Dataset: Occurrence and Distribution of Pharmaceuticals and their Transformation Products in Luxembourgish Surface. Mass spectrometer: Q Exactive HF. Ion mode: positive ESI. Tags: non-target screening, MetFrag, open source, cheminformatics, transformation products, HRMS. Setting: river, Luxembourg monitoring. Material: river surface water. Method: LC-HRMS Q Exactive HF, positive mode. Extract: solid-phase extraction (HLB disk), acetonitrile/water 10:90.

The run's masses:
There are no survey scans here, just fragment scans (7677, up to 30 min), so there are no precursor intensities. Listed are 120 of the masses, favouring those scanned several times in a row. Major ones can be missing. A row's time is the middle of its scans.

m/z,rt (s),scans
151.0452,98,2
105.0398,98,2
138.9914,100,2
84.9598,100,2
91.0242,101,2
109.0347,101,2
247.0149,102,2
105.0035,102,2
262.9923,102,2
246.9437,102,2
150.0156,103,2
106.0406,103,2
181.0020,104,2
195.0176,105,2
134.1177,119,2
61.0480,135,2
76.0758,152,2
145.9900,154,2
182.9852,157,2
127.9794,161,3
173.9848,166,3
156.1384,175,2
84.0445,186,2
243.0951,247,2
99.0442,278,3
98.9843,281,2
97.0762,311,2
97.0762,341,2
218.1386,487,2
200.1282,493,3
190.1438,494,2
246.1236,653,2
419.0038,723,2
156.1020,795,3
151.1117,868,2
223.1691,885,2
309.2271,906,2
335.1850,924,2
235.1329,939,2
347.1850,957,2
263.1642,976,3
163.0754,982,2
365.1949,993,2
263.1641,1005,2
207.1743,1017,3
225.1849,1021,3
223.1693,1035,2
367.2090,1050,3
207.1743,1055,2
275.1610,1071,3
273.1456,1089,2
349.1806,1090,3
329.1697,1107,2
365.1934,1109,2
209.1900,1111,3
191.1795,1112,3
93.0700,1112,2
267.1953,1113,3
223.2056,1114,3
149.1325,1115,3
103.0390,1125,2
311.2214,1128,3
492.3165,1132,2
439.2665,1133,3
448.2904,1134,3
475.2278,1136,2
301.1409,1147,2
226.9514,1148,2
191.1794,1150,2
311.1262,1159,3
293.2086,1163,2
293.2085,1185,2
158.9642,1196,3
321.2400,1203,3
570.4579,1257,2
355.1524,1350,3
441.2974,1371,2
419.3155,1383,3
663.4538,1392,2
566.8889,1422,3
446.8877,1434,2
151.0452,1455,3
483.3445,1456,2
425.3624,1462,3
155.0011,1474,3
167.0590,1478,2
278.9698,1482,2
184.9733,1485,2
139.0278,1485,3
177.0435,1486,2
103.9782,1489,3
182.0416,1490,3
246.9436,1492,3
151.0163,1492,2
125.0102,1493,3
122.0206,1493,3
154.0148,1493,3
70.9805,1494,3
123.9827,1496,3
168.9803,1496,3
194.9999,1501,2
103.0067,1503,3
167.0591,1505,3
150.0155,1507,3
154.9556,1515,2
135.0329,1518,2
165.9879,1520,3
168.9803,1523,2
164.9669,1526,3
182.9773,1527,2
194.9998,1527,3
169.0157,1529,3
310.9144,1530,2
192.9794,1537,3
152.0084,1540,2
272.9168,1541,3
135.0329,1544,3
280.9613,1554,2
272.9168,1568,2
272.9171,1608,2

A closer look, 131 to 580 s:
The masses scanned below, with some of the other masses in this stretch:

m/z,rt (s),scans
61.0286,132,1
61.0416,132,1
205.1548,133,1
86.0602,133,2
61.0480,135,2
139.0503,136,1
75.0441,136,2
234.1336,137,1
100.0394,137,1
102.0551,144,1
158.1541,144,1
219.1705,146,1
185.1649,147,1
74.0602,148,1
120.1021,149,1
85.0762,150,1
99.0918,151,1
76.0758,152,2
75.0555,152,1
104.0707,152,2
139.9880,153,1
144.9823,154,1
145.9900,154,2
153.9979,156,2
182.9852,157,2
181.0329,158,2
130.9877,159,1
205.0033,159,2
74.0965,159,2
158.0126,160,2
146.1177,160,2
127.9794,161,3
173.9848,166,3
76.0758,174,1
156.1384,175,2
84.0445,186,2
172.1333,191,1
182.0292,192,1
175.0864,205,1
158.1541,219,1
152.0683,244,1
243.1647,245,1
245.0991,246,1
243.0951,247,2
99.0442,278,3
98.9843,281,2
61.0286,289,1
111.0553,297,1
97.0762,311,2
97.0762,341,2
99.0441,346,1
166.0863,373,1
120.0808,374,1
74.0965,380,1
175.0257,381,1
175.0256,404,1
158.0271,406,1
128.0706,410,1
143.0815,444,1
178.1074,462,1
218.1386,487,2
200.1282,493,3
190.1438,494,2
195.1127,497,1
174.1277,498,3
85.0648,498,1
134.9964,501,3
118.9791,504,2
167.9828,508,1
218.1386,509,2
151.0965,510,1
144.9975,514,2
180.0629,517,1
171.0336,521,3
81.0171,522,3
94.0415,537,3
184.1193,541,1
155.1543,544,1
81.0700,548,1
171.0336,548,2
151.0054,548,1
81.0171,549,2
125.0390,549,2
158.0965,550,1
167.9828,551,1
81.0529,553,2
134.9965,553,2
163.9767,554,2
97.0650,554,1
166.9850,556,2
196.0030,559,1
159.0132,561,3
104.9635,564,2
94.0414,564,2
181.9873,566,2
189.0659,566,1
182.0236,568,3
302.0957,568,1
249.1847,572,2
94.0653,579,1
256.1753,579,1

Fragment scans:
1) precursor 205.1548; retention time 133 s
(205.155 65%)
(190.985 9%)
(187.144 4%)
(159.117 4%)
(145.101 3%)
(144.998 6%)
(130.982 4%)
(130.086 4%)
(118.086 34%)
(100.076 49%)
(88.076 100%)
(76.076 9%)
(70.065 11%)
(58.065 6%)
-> Likely formula C9H20N2O3 ([M+H]+, ion C9H21N2O3+). Confidence 0.99. Likely class: Carboxylic acids and derivatives.
Fragment ions: 58.065 = C3H8N+; 70.065 = C4H8N+; 76.076 = C3H10NO+; 88.076 = C4H10NO+; 100.076 = C5H10NO+; 118.086 = C5H12NO2+ (loss of C4H9NO); 130.086 = C6H12NO2+ (loss of C3H9NO); 205.155 = C9H21N2O3+ (precursor)

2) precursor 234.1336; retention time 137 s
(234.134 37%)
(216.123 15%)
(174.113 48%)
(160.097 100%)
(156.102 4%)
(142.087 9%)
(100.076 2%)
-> Likely formula C10H19NO5 ([M+H]+, ion C10H20NO5+). Confidence 0.99. Likely class: Carboxylic acids and derivatives.
Fragment ions: 142.087 = C7H12NO2+ (loss of C3H8O3); 160.097 = C7H14NO3+ (loss of C3H6O2); 174.113 = C8H16NO3+ (loss of C2H4O2); 216.123 = C10H18NO4+ (loss of H2O); 234.134 = C10H20NO5+ (precursor)

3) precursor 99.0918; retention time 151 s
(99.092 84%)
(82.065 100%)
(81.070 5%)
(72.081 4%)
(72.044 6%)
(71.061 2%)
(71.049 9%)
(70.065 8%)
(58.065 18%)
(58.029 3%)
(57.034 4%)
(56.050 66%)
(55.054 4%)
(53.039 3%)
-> Likely formula C5H10N2 ([M+H]+, ion C5H11N2+). Confidence 0.77.
Fragment ions: 55.054 = C4H7+ (loss of CH4N2); 56.050 = C3H6N+ (loss of C2H5N); 58.065 = C3H8N+ (loss of C2H3N); 70.065 = C4H8N+ (loss of CH3N); 82.065 = C5H8N+ (loss of NH3); 99.092 = C5H11N2+ (precursor)

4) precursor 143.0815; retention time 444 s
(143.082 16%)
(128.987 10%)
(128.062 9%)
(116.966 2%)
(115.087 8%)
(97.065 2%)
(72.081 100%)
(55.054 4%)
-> Likely formula C6H10N2O2 ([M+H]+, ion C6H11N2O2+). Confidence 0.75.
Fragment ions: 55.054 = C4H7+ (loss of C2H4N2O2); 72.081 = C4H10N+ (loss of C2HNO2); 115.087 = C5H11N2O+ (loss of CO); 143.082 = C6H11N2O2+ (precursor)

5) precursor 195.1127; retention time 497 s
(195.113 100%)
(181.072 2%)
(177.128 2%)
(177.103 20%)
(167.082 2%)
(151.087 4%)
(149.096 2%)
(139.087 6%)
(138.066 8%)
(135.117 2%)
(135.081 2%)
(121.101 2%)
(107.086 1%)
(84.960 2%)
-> The ion is C10H15N2O2+. Confidence 0.99.
Fragment ions: 107.086 = C8H11+ (loss of C2H4N2O2); 121.101 = C9H13+ (loss of CH2N2O2); 135.081 = C9H11O+ (loss of CH4N2O); 139.087 = C7H11N2O+ (loss of C3H4O); 151.087 = C8H11N2O+ (loss of C2H4O); 167.082 = C8H11N2O2+ (loss of C2H4); 177.103 = C10H13N2O+ (loss of H2O); 195.113 = C10H15N2O2+ (precursor)

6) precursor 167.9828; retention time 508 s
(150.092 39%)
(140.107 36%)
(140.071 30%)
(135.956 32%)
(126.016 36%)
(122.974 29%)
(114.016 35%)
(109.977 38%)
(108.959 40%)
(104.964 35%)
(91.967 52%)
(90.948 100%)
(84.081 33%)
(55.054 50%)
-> Likely inorganic or metal-containing ion. Confidence 0.80.

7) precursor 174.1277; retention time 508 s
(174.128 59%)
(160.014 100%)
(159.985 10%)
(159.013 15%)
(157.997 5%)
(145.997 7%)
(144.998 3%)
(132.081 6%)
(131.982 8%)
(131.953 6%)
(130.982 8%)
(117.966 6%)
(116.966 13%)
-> Tentative composition C12H16N+. This ion alone may not settle the call. Much of the strong signal is not assigned to this ion.

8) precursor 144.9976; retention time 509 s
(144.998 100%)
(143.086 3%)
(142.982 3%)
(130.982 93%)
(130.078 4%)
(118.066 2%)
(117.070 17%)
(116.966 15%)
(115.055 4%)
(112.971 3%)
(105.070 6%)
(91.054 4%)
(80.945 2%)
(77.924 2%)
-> Likely inorganic or metal-containing ion. Confidence 0.80.

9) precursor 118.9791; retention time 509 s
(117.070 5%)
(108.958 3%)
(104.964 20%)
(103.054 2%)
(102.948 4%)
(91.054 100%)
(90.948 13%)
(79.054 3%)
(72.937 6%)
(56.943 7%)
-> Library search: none. No confident formula. Neutral losses: C2H4 to 90.948.

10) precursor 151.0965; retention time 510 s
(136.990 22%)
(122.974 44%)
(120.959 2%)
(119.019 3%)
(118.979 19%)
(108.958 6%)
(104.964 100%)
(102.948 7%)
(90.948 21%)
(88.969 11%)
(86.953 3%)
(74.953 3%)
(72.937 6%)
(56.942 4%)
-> Likely formula C6H14O4 ([M+H]+, ion C6H15O4+). Much of the strong signal is not assigned to this ion.

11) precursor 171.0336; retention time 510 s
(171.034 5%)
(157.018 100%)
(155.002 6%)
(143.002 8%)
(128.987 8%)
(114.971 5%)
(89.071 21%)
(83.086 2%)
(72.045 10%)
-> Reads as calcium adduct ion (CaC7H10NNa+). Confidence 0.72.

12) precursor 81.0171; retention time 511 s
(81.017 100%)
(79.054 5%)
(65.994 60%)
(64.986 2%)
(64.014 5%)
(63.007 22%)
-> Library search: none. No confident formula. Neutral losses: H2O to 63.007.

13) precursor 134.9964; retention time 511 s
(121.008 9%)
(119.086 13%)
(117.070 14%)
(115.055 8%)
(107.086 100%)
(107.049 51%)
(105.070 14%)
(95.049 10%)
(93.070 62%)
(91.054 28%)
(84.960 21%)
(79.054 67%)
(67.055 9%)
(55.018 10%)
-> Likely inorganic or metal-containing ion. This scan alone may not settle the call. Confidence 0.78.

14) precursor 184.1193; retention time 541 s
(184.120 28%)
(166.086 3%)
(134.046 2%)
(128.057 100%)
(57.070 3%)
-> Likely formula C7H13N5O ([M+H]+, ion C7H14N5O+). Confidence 0.99. Likely class: Triazines.
Possible structures for C7H13N5O [M+H]+ (probability): Terbutylazine-desethyl-2-hydroxy, CC(C)(C)Nc1nc(N)nc(O)n1 (30%); none of these (70%)

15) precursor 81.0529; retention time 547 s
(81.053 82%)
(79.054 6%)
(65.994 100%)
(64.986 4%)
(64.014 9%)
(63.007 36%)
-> Tentative composition C5H6N+. What was isolated is the M+1 isotope of that ion.

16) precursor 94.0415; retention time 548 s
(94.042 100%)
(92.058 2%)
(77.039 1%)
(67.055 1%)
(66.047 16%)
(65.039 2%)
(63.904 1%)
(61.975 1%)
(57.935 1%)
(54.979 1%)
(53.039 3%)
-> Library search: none. No confident formula. Neutral losses: CO to 66.047. Low-mass fragments fit 65.039 C5H5+, 53.039 C4H5+.

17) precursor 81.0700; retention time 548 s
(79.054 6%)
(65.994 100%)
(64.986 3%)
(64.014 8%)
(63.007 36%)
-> The ion is C6H9+. Possibly formed in the source.

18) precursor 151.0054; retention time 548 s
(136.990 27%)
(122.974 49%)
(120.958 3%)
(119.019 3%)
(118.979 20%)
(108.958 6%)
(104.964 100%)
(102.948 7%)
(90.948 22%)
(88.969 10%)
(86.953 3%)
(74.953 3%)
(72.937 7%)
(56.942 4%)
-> Likely inorganic or metal-containing ion. Confidence 0.80.

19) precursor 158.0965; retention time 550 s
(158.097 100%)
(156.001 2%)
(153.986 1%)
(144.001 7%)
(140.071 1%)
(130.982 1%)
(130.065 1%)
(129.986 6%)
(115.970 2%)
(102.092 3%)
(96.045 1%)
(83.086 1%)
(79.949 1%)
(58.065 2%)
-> Tentative composition C11H12N+. This spectrum alone may not be enough to confirm it.

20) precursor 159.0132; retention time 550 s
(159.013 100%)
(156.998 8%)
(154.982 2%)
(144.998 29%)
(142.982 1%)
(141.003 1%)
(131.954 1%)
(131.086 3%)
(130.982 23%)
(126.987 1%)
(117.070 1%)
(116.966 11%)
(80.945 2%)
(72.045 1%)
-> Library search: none. No confident formula. Neutral losses: C2H4 to 130.982, C3H6 to 116.966.

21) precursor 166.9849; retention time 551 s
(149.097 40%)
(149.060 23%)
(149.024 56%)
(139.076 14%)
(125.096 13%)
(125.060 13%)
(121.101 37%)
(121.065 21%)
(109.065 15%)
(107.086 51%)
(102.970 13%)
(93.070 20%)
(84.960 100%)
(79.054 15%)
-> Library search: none. No confident formula.

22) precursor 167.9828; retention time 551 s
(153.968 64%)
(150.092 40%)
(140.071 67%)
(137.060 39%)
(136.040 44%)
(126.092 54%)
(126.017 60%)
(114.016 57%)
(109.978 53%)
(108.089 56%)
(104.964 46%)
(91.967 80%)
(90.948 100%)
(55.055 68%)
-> Likely inorganic or metal-containing ion. This scan alone may not settle the call. Confidence 0.78.

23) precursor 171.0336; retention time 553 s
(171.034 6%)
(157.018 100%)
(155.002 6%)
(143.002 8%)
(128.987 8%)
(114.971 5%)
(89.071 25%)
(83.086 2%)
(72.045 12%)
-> Reads as calcium adduct ion (CaC7H10NNa+). Confidence 0.72.

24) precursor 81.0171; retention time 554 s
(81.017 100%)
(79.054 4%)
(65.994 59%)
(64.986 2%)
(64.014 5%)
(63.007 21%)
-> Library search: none. No confident formula. Neutral losses: H2O to 63.007.

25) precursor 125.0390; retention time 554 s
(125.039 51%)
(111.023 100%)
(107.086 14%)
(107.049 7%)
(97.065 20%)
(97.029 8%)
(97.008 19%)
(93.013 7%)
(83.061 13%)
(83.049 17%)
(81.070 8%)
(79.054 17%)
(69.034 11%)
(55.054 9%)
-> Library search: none. No confident formula. Neutral losses: C2H4 to 97.008.

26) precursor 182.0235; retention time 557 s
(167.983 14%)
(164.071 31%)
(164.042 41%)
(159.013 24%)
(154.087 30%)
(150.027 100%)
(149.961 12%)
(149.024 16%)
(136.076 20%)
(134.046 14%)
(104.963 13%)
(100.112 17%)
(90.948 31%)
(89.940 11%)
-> Reads as iron adduct ion (FeC4H14O4+). This scan alone may not settle the call. Confidence 0.88.

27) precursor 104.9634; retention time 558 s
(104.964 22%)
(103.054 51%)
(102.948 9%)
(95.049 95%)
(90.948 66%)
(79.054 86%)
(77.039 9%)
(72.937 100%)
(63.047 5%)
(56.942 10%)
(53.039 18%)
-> Reads as iron adduct ion (FeCH5O2+). Confidence 0.97.

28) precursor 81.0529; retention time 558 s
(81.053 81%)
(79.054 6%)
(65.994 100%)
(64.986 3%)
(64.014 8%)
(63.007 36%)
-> Tentative composition C5H6N+. What was isolated is the M+1 isotope of that ion.

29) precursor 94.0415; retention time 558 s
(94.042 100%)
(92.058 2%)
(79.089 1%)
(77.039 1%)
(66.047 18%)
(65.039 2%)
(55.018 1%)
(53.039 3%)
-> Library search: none. No confident formula. Neutral losses: CO to 66.047. Low-mass fragments fit 65.039 C5H5+, 55.018 C3H3O+, 53.039 C4H5+.

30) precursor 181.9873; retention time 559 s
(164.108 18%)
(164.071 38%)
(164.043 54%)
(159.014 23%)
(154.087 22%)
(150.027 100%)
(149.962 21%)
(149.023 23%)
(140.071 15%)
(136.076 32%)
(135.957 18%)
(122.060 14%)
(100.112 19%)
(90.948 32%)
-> Likely inorganic or metal-containing ion. Confidence 0.80.

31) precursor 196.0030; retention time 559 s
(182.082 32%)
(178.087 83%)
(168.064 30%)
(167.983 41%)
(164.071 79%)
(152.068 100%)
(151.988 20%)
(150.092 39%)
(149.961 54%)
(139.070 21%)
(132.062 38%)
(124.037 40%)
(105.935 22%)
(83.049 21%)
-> Reads as iron adduct ion (FeC4H12O5+). This scan alone may not settle the call. Confidence 0.95.

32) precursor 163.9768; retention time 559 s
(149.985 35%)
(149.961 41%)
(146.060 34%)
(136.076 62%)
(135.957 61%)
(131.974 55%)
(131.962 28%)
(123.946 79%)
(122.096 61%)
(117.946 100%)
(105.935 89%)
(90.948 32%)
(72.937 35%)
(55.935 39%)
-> Likely inorganic or metal-containing ion. Confidence 0.80.

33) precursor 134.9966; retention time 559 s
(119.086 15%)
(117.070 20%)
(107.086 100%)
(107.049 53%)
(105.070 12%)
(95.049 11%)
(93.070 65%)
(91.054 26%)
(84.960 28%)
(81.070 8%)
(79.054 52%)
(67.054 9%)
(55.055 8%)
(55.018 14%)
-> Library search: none. No confident formula. Low-mass fragments fit 55.018 C3H3O+.

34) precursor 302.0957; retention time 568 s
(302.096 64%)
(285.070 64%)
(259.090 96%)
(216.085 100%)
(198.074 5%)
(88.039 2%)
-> Best formula C15H15N3O2S as [M+H]+; not identified further.
Fragment ions: 216.085 = C13H14NS+ (loss of C2H2N2O2); 259.090 = C14H15N2OS+ (loss of HNCO); 285.070 = C15H13N2O2S+ (loss of NH3); 302.096 = C15H16N3O2S+ (precursor)

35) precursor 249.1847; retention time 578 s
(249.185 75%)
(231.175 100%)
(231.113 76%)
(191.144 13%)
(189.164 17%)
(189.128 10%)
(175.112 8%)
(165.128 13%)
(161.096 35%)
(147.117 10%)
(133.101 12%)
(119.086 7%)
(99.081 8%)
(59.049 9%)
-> Likely formula C16H24O2 ([M+H]+, ion C16H25O2+). Confidence 0.78.
Fragment ions: 59.049 = C3H7O+; 99.081 = C6H11O+; 119.086 = C9H11+; 133.101 = C10H13+; 147.117 = C11H15+; 161.096 = C11H13O+ (loss of C5H12O); 165.128 = C11H17O+ (loss of C5H8O); 175.112 = C12H15O+ (loss of C4H10O); 189.128 = C13H17O+ (loss of C3H8O); 189.164 = C14H21+ (loss of C2H4O2); 191.144 = C13H19O+ (loss of C3H6O); 231.175 = C16H23O+ (loss of H2O); 249.185 = C16H25O2+ (precursor)

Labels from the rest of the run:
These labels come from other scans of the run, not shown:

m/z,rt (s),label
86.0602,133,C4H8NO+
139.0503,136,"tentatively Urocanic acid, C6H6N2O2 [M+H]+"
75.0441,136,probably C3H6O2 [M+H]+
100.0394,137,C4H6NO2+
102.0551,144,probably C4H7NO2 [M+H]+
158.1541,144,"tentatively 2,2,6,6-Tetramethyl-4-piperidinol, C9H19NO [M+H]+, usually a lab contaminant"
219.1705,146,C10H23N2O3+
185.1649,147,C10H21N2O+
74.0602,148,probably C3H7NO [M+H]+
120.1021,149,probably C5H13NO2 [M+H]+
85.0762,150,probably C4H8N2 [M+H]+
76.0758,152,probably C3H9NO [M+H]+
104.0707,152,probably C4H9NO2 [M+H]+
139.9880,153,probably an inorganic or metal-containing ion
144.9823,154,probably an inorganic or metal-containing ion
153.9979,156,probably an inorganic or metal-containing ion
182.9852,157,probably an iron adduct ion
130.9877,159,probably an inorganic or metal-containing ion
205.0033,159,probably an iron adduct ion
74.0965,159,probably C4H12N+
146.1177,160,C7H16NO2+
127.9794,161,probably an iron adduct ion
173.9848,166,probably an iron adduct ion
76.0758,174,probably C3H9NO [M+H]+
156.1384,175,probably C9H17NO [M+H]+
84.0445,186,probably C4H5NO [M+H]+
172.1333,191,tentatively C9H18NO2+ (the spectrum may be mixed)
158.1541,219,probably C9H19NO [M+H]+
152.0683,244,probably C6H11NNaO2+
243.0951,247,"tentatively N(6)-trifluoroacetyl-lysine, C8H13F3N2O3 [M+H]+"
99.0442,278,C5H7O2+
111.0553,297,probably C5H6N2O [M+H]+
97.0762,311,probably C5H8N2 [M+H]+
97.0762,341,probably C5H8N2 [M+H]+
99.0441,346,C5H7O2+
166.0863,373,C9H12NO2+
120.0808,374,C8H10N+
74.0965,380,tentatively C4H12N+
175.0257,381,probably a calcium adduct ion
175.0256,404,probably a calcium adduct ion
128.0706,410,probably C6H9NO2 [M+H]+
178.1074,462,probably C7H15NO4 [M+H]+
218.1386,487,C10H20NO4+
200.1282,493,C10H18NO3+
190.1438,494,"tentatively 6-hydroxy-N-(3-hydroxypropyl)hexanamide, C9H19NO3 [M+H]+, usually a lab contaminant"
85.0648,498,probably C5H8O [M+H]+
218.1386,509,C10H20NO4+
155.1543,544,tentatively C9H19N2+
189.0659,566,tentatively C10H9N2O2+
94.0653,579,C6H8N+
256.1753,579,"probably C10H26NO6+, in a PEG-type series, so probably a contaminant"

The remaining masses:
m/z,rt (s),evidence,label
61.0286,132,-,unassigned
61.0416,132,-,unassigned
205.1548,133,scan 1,probably C9H20N2O3 [M+H]+
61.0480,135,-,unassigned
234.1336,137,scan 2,probably C10H19NO5 [M+H]+
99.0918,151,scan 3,probably C5H10N2 [M+H]+
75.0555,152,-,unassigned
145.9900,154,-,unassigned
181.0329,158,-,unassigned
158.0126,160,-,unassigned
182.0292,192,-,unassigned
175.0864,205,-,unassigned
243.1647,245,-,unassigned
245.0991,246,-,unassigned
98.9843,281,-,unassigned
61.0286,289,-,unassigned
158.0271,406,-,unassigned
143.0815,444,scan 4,probably C6H10N2O2 [M+H]+
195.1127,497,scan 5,C10H15N2O2+
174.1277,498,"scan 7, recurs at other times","tentatively C12H16N+ (the spectrum may be mixed) (perhaps background, or a peak's tail)"
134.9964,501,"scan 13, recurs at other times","probably an inorganic or metal-containing ion (perhaps background, or a peak's tail)"
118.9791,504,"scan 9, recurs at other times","unassigned (perhaps background, or a peak's tail)"
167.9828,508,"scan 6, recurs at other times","probably an inorganic or metal-containing ion (perhaps background, or a peak's tail)"
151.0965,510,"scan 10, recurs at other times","probably C6H14O4 [M+H]+ (the spectrum may be mixed) (perhaps background, or a peak's tail)"
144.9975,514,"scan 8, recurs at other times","probably an inorganic or metal-containing ion (perhaps background, or a peak's tail)"
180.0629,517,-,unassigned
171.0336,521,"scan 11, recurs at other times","probably a calcium adduct ion (perhaps background, or a peak's tail)"
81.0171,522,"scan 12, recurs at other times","unassigned (perhaps background, or a peak's tail)"
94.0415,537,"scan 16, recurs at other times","unassigned (perhaps background, or a peak's tail)"
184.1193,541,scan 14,probably C7H13N5O [M+H]+
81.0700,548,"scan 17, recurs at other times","probably C6H9+ (perhaps background, or a peak's tail)"
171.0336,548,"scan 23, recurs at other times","probably a calcium adduct ion (perhaps background, or a peak's tail)"
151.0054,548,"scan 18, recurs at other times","probably an inorganic or metal-containing ion (perhaps background, or a peak's tail)"
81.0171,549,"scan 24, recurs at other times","unassigned (perhaps background, or a peak's tail)"
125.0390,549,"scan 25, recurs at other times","unassigned (perhaps background, or a peak's tail)"
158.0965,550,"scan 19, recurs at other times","tentatively C11H12N+ (perhaps background, or a peak's tail)"
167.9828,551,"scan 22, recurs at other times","probably an inorganic or metal-containing ion (perhaps background, or a peak's tail)"
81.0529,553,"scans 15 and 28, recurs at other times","perhaps an isotope peak of C5H6N+ (perhaps background, or a peak's tail)"
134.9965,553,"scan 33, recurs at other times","unassigned (perhaps background, or a peak's tail)"
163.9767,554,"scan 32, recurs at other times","probably an inorganic or metal-containing ion (perhaps background, or a peak's tail)"
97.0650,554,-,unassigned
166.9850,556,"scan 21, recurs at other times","unassigned (perhaps background, or a peak's tail)"
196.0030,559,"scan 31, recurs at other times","probably an iron adduct ion (perhaps background, or a peak's tail)"
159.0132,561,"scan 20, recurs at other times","unassigned (perhaps background, or a peak's tail)"
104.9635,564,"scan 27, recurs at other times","probably an iron adduct ion (perhaps background, or a peak's tail)"
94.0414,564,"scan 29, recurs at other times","unassigned (perhaps background, or a peak's tail)"
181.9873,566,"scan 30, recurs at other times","probably an inorganic or metal-containing ion (perhaps background, or a peak's tail)"
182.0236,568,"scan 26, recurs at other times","probably an iron adduct ion (perhaps background, or a peak's tail)"
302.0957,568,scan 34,probably C15H15N3O2S [M+H]+
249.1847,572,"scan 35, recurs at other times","probably C16H24O2 [M+H]+ (perhaps background, or a peak's tail)"